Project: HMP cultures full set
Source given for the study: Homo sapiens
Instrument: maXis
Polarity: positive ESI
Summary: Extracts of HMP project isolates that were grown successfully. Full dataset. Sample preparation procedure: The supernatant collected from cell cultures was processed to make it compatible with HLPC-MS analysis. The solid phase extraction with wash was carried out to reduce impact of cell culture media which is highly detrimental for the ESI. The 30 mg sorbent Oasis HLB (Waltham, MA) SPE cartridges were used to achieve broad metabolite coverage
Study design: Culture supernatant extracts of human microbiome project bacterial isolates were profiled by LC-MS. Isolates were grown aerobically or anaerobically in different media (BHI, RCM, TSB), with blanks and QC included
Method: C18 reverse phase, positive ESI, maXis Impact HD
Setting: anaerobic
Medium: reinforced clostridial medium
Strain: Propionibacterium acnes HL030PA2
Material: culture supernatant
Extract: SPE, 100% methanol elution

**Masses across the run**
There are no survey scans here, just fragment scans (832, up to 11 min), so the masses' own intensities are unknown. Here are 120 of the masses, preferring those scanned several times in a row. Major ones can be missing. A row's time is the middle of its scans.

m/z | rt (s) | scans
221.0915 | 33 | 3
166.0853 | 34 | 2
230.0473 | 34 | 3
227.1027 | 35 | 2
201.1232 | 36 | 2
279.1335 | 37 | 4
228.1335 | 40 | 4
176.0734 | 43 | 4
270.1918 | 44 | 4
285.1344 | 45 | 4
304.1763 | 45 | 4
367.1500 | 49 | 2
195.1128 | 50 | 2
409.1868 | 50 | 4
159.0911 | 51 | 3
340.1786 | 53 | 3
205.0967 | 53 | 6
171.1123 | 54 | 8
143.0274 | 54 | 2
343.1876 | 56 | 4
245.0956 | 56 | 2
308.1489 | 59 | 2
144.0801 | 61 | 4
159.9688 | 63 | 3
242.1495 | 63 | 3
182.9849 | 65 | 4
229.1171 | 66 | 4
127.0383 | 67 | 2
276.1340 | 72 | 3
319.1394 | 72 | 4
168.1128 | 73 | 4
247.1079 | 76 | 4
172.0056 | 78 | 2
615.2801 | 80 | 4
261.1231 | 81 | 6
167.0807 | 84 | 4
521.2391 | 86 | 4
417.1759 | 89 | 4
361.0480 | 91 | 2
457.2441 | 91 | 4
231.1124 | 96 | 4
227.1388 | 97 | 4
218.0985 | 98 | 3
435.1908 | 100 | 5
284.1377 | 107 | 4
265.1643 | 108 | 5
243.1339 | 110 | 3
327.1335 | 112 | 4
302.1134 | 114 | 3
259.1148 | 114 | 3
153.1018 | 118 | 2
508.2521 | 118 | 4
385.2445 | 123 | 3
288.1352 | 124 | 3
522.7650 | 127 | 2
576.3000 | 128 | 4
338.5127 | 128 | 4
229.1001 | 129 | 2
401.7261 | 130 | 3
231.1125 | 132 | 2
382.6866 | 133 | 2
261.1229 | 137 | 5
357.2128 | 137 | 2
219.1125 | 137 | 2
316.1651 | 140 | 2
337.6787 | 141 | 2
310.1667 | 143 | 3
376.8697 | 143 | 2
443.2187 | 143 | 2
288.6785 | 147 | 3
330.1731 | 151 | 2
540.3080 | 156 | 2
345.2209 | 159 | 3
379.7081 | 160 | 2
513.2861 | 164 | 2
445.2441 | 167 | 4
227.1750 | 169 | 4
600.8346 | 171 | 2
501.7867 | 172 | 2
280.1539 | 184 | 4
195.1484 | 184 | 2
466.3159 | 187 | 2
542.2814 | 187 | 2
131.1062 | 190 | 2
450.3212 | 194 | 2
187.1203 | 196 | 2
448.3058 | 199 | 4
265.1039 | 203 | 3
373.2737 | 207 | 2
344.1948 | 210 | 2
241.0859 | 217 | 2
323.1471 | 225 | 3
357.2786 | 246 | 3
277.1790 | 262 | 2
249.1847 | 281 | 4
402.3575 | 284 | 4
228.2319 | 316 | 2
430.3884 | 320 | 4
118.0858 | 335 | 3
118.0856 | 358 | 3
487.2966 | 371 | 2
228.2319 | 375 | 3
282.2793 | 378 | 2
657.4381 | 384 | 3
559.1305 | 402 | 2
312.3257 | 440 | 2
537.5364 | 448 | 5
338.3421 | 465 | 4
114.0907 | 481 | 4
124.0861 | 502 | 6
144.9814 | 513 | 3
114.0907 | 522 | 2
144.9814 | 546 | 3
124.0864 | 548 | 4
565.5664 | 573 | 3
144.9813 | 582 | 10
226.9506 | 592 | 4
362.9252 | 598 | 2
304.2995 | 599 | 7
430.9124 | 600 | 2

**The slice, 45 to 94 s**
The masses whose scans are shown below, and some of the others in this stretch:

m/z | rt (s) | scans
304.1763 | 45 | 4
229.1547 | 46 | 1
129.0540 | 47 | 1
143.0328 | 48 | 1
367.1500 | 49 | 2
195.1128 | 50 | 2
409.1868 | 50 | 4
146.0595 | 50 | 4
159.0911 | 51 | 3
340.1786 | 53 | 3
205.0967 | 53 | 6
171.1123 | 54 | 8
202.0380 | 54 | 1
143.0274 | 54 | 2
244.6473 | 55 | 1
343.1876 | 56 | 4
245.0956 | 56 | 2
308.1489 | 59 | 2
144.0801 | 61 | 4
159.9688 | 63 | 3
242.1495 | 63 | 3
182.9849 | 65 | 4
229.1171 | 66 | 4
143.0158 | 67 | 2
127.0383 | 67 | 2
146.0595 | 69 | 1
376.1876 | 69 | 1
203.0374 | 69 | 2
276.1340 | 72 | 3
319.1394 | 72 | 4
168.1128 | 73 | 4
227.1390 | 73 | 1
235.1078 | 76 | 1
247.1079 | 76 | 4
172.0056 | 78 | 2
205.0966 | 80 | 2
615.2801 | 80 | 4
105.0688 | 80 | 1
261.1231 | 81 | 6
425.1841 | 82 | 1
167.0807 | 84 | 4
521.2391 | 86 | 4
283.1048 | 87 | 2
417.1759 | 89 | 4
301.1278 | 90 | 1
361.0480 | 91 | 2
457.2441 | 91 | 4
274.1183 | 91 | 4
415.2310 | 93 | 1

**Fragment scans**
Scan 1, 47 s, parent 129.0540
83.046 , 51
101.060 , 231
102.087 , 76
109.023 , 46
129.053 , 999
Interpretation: Ion C6H9O3+, likely [M+H]+ of C6H8O3; structure open.
Annotated peaks:
101.060 C5H9O2+ (CO lost)
129.053 precursor
Possible structures for C6H8O3 [M+H]+ (probability):
2-(2,3-dihydro-1,4-dioxin-5-yl)acetaldehyde, O=CCC1=COCCO1, p=28%
Sotolon, CC1=C(O)C(=O)OC1C, p=10%
3-ethenyl-1,4-dioxan-2-one, C=CC1OCCOC1=O, p=6%
not listed, p=56%

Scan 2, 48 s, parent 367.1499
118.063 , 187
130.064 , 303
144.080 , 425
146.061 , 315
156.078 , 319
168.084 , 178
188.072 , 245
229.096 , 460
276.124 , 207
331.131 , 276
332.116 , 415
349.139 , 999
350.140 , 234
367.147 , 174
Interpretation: [M+H]+ of C17H22N2O7; probably 1-beta-D-Glucopyranosyl-L-tryptophan, NC(Cc1cn(C2OC(CO)C(O)C(O)C2O)c2ccccc12)C(=O)O or a near isomer.
Annotated peaks:
130.064 C9H8N+
144.080 C10H10N+
146.061 C9H8NO+
229.096 C13H13N2O2+
276.124 C15H18NO4+ (C2H5NO3 lost)
349.139 C17H21N2O6+ (H2O lost)
367.147 precursor
Possible structures for C17H22N2O7 [M+H]+ (probability):
1-beta-D-Glucopyranosyl-L-tryptophan, NC(Cc1cn(C2OC(CO)C(O)C(O)C2O)c2ccccc12)C(=O)O, p=18%
Tryptophan 2-C-mannoside, NC(Cc1c(C2OC(CO)C(O)C(O)C2O)[nH]c2ccccc12)C(=O)O, p=11%
not listed, p=71%

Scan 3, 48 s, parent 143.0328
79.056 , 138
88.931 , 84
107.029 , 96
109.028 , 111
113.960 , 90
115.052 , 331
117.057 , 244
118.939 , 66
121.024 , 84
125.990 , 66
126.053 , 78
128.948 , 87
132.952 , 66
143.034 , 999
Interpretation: Best ion formula, uncertain: C6H7O4+. This scan alone may not settle the call.

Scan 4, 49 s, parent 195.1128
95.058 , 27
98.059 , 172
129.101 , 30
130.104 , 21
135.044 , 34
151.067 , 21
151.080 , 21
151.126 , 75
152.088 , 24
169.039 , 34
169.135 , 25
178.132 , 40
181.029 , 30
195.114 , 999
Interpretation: Best ion formula, uncertain: C10H15N2O2+.

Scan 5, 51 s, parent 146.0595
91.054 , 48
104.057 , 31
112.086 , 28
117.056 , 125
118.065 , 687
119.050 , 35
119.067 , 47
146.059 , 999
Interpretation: Composition C9H8NO+; not identified further. This scan alone may not settle the call.
Annotated peaks:
91.054 C7H7+ (C2HNO lost)
117.056 C8H7N+•
118.065 C8H8N+ (CO lost)
146.059 precursor

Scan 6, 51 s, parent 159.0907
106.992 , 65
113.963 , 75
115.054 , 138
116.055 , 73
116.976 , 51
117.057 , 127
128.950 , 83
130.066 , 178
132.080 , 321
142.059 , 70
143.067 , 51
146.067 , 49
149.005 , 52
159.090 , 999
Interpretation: Best ion formula, uncertain: C10H11N2+.

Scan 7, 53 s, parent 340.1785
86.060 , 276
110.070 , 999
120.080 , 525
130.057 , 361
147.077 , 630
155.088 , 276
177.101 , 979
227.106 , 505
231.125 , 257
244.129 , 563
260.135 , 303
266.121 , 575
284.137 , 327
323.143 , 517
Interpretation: [M+H]+ of C18H21N5O2; best candidate, uncertain: Alogliptin, Cn1c(=O)cc(N2CCCC(N)C2)n(Cc2ccccc2C#N)c1=O. This scan alone may not settle the call.
Annotated peaks:
86.060 C4H8NO+
110.070 C5H8N3+
120.080 C8H10N+
177.101 C10H13N2O+
227.106 C15H15O2+
231.125 C14H17NO2+•
284.137 C16H18N3O2+ (C2H4N2 lost)
Possible structures for C18H21N5O2 [M+H]+ (probability):
Alogliptin, Cn1c(=O)cc(N2CCCC(N)C2)n(Cc2ccccc2C#N)c1=O, p=52%
not listed, p=48%

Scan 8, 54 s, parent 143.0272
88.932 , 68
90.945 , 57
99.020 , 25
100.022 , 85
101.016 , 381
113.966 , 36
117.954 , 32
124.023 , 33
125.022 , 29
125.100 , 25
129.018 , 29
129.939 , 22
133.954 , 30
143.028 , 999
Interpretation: Ion C5H7N2OS+, likely [M+H]+ of C5H6N2OS; structure open.
Annotated peaks:
100.022 C4H6NS+ (HNCO lost)
101.016 C3H5N2S+ (C2H2O lost)
143.028 precursor
Possible structures for C5H6N2OS [M+H]+ (probability):
2-Acetamidothiazole, CC(=O)Nc1nccs1, p=26%
not listed, p=74%

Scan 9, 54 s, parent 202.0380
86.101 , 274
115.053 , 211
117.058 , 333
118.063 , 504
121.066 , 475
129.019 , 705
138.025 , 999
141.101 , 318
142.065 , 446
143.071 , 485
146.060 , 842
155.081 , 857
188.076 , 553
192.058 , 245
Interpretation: Unassigned.

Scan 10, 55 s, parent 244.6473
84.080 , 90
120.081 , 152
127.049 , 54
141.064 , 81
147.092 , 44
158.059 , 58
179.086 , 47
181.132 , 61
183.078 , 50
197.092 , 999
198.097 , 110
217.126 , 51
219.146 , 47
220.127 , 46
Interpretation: No annotation.

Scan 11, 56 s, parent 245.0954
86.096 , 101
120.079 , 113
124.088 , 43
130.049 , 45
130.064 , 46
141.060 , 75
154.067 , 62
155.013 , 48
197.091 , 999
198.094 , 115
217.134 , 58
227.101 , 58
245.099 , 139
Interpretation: Ion C10H17N2O3S+, likely [M+H]+ of C10H16N2O3S; structure open. Likely class: Carboxylic acids and derivatives. This scan alone may not settle the call.
Annotated peaks:
86.096 C5H12N+
130.049 C5H8NO3+
130.064 C9H8N+
154.067 C8H12NS+ (C2H5NO3 lost)
197.091 C9H13N2O3+ (CH4S lost)
Possible structures for C10H16N2O3S [M+H]+ (probability):
CSCCC1NC(=O)C2CC(O)CN2C1=O, p=39%
CSCCC1N=C(O)C2CCC(O)N2C1=O (in silico), p=6%
CSCCC1NC(=O)C2C(O)CCN2C1=O (in silico), p=3%
not listed, p=52%

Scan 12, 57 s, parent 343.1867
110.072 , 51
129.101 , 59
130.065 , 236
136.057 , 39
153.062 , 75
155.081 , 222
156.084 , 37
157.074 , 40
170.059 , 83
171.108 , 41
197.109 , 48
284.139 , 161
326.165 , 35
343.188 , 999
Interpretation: [M+H]+ of C17H22N6O2; a weak lead is NC(N)=NCCCC1NC(=O)C(Cc2c[nH]c3ccccc23)NC1=O or something close to it. Likely class: Indoles and derivatives. This scan alone may not settle the call.
Annotated peaks:
110.072 C5H8N3+
130.065 C9H8N+
155.081 C7H11N2O2+
170.059 C11H8NO+
284.139 C16H18N3O2+ (CH5N3 lost)
343.188 precursor

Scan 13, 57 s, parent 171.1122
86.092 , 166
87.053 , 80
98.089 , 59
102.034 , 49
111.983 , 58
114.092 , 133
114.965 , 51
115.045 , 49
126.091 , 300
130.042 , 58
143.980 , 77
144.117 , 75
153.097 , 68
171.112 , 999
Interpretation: [M+H]+ of C8H14N2O2; a weak lead is Levetiracetam, CCC(C(N)=O)N1CCCC1=O or something close to it.

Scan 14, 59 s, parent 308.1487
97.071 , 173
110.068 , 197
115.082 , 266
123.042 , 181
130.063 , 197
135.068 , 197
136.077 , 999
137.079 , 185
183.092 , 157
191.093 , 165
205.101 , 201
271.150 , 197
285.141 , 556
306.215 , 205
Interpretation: Best ion formula, uncertain: C16H22NO5+. This scan alone may not settle the call. Much of the strong signal is not assigned to this ion.

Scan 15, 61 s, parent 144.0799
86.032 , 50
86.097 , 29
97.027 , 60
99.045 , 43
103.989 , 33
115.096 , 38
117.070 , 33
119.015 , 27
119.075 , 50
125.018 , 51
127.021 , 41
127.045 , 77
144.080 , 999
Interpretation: Composition C10H10N+; not identified further. This scan alone may not settle the call.

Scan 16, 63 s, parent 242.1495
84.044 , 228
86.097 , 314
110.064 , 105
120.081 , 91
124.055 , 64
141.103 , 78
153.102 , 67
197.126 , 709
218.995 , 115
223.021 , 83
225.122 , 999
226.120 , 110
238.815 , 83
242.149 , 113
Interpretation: Best ion formula, uncertain: C11H20N3O3+. Likely class: Carboxylic acids and derivatives. This scan alone may not settle the call.
Annotated peaks:
84.044 C4H6NO+
86.097 C5H12N+
120.081 C8H10N+
141.103 C7H13N2O+
153.102 C8H13N2O+ (C3H7NO2 lost)
225.122 C11H17N2O3+ (NH3 lost)
242.149 precursor
Possible structures for C11H19N3O3 [M+H]+ (probability):
CC(C)CC1NC(=O)C(CCC(N)=O)NC1=O, p=5%
CCC(C)C(NC(=O)C1CCC(=O)N1)C(N)=O (in silico), p=4%
2-amino-N-(2,6-dioxopiperidin-3-yl)-2-ethylbutanamide, CCC(N)(CC)C(=O)NC1CCC(=O)NC1=O, p=3%
CC(C)CC(NC(=O)C1CCC(=O)N1)C(N)=O, p=3%
not listed, p=85%

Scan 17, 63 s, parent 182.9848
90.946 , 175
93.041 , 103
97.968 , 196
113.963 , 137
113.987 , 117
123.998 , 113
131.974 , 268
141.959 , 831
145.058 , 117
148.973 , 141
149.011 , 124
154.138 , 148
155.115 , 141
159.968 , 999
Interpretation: Reads as inorganic or metal-containing ion. This scan alone may not settle the call.

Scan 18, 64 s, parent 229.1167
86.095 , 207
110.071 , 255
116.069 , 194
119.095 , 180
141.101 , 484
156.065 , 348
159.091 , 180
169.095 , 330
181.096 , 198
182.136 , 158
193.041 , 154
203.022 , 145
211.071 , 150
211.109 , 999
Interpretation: Best ion formula, uncertain: C10H17N2O4+. This scan alone may not settle the call.

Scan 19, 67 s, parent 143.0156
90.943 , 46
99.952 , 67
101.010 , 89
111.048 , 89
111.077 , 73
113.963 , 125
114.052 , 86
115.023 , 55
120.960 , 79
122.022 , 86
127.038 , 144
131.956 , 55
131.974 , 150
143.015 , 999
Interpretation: Best ion formula, uncertain: C6H7O2S+. This scan alone may not settle the call.

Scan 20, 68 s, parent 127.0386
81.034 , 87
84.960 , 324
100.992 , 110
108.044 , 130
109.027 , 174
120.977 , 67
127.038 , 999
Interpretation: Best ion formula, uncertain: C6H7O3+.

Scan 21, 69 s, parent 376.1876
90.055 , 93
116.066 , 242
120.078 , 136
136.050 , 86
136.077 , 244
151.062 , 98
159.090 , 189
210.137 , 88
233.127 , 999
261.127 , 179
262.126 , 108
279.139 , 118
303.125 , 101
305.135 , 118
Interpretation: [M+H]+ of C19H25N3O5; a weak lead is Pro-Tyr-Pro, O=C(NC(Cc1ccc(O)cc1)C(=O)N1CCCC1C(=O)O)C1CCCN1 or something close to it. This scan alone may not settle the call.
Annotated peaks:
90.055 C3H8NO2+
136.050 C6H6N3O+
159.090 C10H11N2+
233.127 C13H17N2O2+
261.127 C17H15N3+•

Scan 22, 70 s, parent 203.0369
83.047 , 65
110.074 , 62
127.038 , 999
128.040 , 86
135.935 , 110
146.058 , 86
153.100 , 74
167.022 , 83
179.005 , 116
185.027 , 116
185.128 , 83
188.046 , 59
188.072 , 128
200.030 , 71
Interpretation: Ranked ion formulas (unconfirmed): C8H11O4S+, score 0.48. Mass differences fit H2O to 185.027.

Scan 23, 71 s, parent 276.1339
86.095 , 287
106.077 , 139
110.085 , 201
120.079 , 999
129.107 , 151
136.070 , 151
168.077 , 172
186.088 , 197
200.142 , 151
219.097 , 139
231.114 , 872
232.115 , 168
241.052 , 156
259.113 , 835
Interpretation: Best ion formula, uncertain: C14H18N3O3+. This scan alone may not settle the call.

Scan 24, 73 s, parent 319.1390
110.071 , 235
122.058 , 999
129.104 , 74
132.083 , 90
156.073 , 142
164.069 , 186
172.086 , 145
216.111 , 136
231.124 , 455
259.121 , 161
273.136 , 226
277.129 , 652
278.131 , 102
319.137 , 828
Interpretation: Ion C15H19N4O4+, likely [M+H]+ of C15H18N4O4; structure open. Likely class: Carboxylic acids and derivatives.
Annotated peaks:
110.071 C5H8N3+
164.069 C9H10NO2+
172.086 C10H10N3+
216.111 C12H14N3O+
231.124 C12H15N4O+ (C3H4O3 lost)
273.136 C14H17N4O2+ (CH2O2 lost)
277.129 C13H17N4O3+ (C2H2O lost)
319.137 precursor
Possible structures for C15H18N4O4 [M+H]+ (probability):
CC(=O)c1cccn1CCC(=O)NC(Cc1cnc[nH]1)C(=O)O (in silico), p=17%
not listed, p=83%

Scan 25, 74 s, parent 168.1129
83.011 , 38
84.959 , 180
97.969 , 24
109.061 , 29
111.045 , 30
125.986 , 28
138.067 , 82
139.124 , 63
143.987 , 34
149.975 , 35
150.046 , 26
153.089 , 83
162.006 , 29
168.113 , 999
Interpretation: Composition C8H14N3O+; not identified further. This scan alone may not settle the call.

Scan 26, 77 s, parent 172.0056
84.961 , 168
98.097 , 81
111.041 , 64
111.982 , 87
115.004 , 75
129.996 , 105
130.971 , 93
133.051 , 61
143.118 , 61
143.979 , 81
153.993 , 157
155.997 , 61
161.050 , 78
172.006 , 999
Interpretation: Composition C6H6NO3S+; not identified further. This scan alone may not settle the call.

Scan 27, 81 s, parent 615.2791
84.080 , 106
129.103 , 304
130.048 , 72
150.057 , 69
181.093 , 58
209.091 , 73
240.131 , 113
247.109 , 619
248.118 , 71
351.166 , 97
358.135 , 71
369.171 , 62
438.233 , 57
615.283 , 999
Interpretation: Ion C26H43N6O9S+, likely [M+H]+ of C26H42N6O9S; structure open. This scan alone may not settle the call.
Annotated peaks:
84.080 C5H10N+
181.093 C4H13N4O4+
209.091 C10H13N2O3+
615.283 precursor

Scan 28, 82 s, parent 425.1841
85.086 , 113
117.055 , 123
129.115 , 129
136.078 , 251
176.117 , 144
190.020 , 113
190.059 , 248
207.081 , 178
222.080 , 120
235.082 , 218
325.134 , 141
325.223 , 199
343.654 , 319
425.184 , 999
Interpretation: Fragments with one fitting formula: 117.055 C5H9O3+.

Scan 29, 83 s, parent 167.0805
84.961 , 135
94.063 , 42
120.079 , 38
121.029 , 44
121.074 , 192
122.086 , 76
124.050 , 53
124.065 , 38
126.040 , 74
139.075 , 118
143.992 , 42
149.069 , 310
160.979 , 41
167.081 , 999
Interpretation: Best ion formula, uncertain: C8H11N2O2+. This scan alone may not settle the call.

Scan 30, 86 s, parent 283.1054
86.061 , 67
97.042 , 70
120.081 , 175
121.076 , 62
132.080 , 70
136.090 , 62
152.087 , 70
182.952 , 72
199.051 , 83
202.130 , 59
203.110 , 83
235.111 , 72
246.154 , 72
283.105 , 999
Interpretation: Composition C14H16N2NaO3+; not identified further. Another ion of the same compound would help confirm this.

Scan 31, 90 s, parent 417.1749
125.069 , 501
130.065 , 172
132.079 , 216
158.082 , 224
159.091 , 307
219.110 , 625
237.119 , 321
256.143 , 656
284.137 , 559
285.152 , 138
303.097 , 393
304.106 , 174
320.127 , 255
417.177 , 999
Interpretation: [M+H]+ of C20H24N4O6; probably O=C(O)CC(NC(=O)C(Cc1c[nH]c2ccccc12)NC(=O)C1CCCN1)C(=O)O or a near isomer. This scan alone may not settle the call.
Annotated peaks:
130.065 C9H8N+
158.082 C10H10N2+•
159.091 C10H11N2+
237.119 C7H17N4O5+
256.143 C15H18N3O+
284.137 C16H18N3O2+
303.097 C15H15N2O5+
304.106 C18H14N3O2+
320.127 C18H16N4O2+•
417.177 precursor

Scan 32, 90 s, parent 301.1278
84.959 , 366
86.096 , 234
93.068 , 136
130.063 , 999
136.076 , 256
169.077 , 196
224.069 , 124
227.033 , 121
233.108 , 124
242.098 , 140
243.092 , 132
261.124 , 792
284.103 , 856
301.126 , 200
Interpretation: Best ion formula, uncertain: C15H17N4O3+. This scan alone may not settle the call.
Annotated peaks:
86.096 C5H12N+
136.076 C8H10NO+
224.069 C14H10NO2+ (CH7N3O lost)
261.124 C14H17N2O3+ (CN2 lost)
284.103 C15H14N3O3+ (NH3 lost)
301.126 precursor

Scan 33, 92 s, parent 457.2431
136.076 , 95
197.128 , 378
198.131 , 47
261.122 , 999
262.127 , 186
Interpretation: [M+H]+ of C24H32N4O5; a weak lead is Mabetailiamide, CC(C)C1NC(=O)C2CCCN2C(=O)C(Cc2ccc(O)cc2)NC(=O)C2CCCN2C1=O or something close to it. Likely class: Carboxylic acids and derivatives.
Annotated peaks:
136.076 C8H10NO+
197.128 C10H17N2O2+
261.122 C14H17N2O3+

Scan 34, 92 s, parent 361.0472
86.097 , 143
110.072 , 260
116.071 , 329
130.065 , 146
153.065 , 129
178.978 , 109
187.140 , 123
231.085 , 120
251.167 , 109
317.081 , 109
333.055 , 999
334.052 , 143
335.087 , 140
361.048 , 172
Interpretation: Fragments with one fitting formula: 130.065 C9H8N+, 116.071 C5H10NO2+, 86.097 C5H12N+.

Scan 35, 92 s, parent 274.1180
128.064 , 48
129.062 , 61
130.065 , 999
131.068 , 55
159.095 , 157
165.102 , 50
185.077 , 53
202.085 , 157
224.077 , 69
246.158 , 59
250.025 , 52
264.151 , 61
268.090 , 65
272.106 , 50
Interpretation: Best ion formula, uncertain: C14H16N3O3+.
Annotated peaks:
130.065 C9H8N+
165.102 C9H13N2O+
202.085 C12H12NO2+ (C2H4N2O lost)

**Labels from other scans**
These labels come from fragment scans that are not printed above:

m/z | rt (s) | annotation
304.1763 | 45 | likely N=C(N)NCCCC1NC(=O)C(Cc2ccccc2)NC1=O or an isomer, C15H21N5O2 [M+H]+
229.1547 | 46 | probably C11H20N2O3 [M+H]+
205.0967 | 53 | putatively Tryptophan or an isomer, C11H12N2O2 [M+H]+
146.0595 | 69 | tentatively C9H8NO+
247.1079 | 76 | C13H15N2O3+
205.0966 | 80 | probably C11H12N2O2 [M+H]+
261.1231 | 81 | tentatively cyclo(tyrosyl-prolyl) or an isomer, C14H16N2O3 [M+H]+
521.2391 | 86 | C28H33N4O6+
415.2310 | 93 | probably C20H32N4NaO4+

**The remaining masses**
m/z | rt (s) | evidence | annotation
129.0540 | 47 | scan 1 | probably C6H8O3 [M+H]+
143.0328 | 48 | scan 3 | tentatively C6H7O4+
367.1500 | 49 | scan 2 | likely 1-beta-D-Glucopyranosyl-L-tryptophan or an isomer, C17H22N2O7 [M+H]+
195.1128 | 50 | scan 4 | tentatively C10H15N2O2+
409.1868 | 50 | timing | probably [2M+H]+ of the molecule that gives 205.0967 (putatively Tryptophan or an isomer)
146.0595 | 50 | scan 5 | probably C9H8NO+
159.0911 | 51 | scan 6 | tentatively C10H11N2+
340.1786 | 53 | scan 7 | tentatively Alogliptin, C18H21N5O2 [M+H]+
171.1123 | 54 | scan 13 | tentatively Levetiracetam or an isomer, C8H14N2O2 [M+H]+
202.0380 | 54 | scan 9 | unlabelled
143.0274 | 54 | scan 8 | probably C5H6N2OS [M+H]+
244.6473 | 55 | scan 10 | unlabelled
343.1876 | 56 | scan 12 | tentatively NC(N)=NCCCC1NC(=O)C(Cc2c[nH]c3ccccc23)NC1=O or an isomer, C17H22N6O2 [M+H]+
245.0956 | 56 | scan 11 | probably C10H16N2O3S [M+H]+
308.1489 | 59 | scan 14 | tentatively C16H22NO5+ (the spectrum may be mixed)
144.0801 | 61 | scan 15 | probably C10H10N+
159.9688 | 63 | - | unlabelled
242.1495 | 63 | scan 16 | tentatively C11H20N3O3+
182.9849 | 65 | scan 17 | probably an inorganic or metal-containing ion
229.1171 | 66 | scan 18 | tentatively C10H17N2O4+
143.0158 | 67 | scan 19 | tentatively C6H7O2S+
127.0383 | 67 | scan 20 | tentatively C6H7O3+
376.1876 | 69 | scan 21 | tentatively Pro-Tyr-Pro or an isomer, C19H25N3O5 [M+H]+
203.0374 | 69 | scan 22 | unlabelled
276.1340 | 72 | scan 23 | tentatively C14H18N3O3+
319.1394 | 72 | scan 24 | probably C15H18N4O4 [M+H]+
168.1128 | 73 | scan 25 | probably C8H14N3O+
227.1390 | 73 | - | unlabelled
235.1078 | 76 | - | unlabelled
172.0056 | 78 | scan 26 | probably C6H6NO3S+
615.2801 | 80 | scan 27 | probably C26H42N6O9S [M+H]+
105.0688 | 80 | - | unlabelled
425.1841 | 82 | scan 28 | unlabelled
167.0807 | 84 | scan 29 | tentatively C8H11N2O2+
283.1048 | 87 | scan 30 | probably C14H16N2NaO3+
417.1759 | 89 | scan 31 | likely O=C(O)CC(NC(=O)C(Cc1c[nH]c2ccccc12)NC(=O)C1CCCN1)C(=O)O or an isomer, C20H24N4O6 [M+H]+
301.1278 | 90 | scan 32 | tentatively C15H17N4O3+
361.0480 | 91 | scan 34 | unlabelled
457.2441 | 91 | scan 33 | tentatively Mabetailiamide or an isomer, C24H32N4O5 [M+H]+
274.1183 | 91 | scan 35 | tentatively C14H16N3O3+

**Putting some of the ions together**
- At 53 s, 2 masses probably come from one molecule, putatively Tryptophan or an isomer (C11H12N2O2): 205.0967 [M+H]+ and 409.1868 [2M+H]+.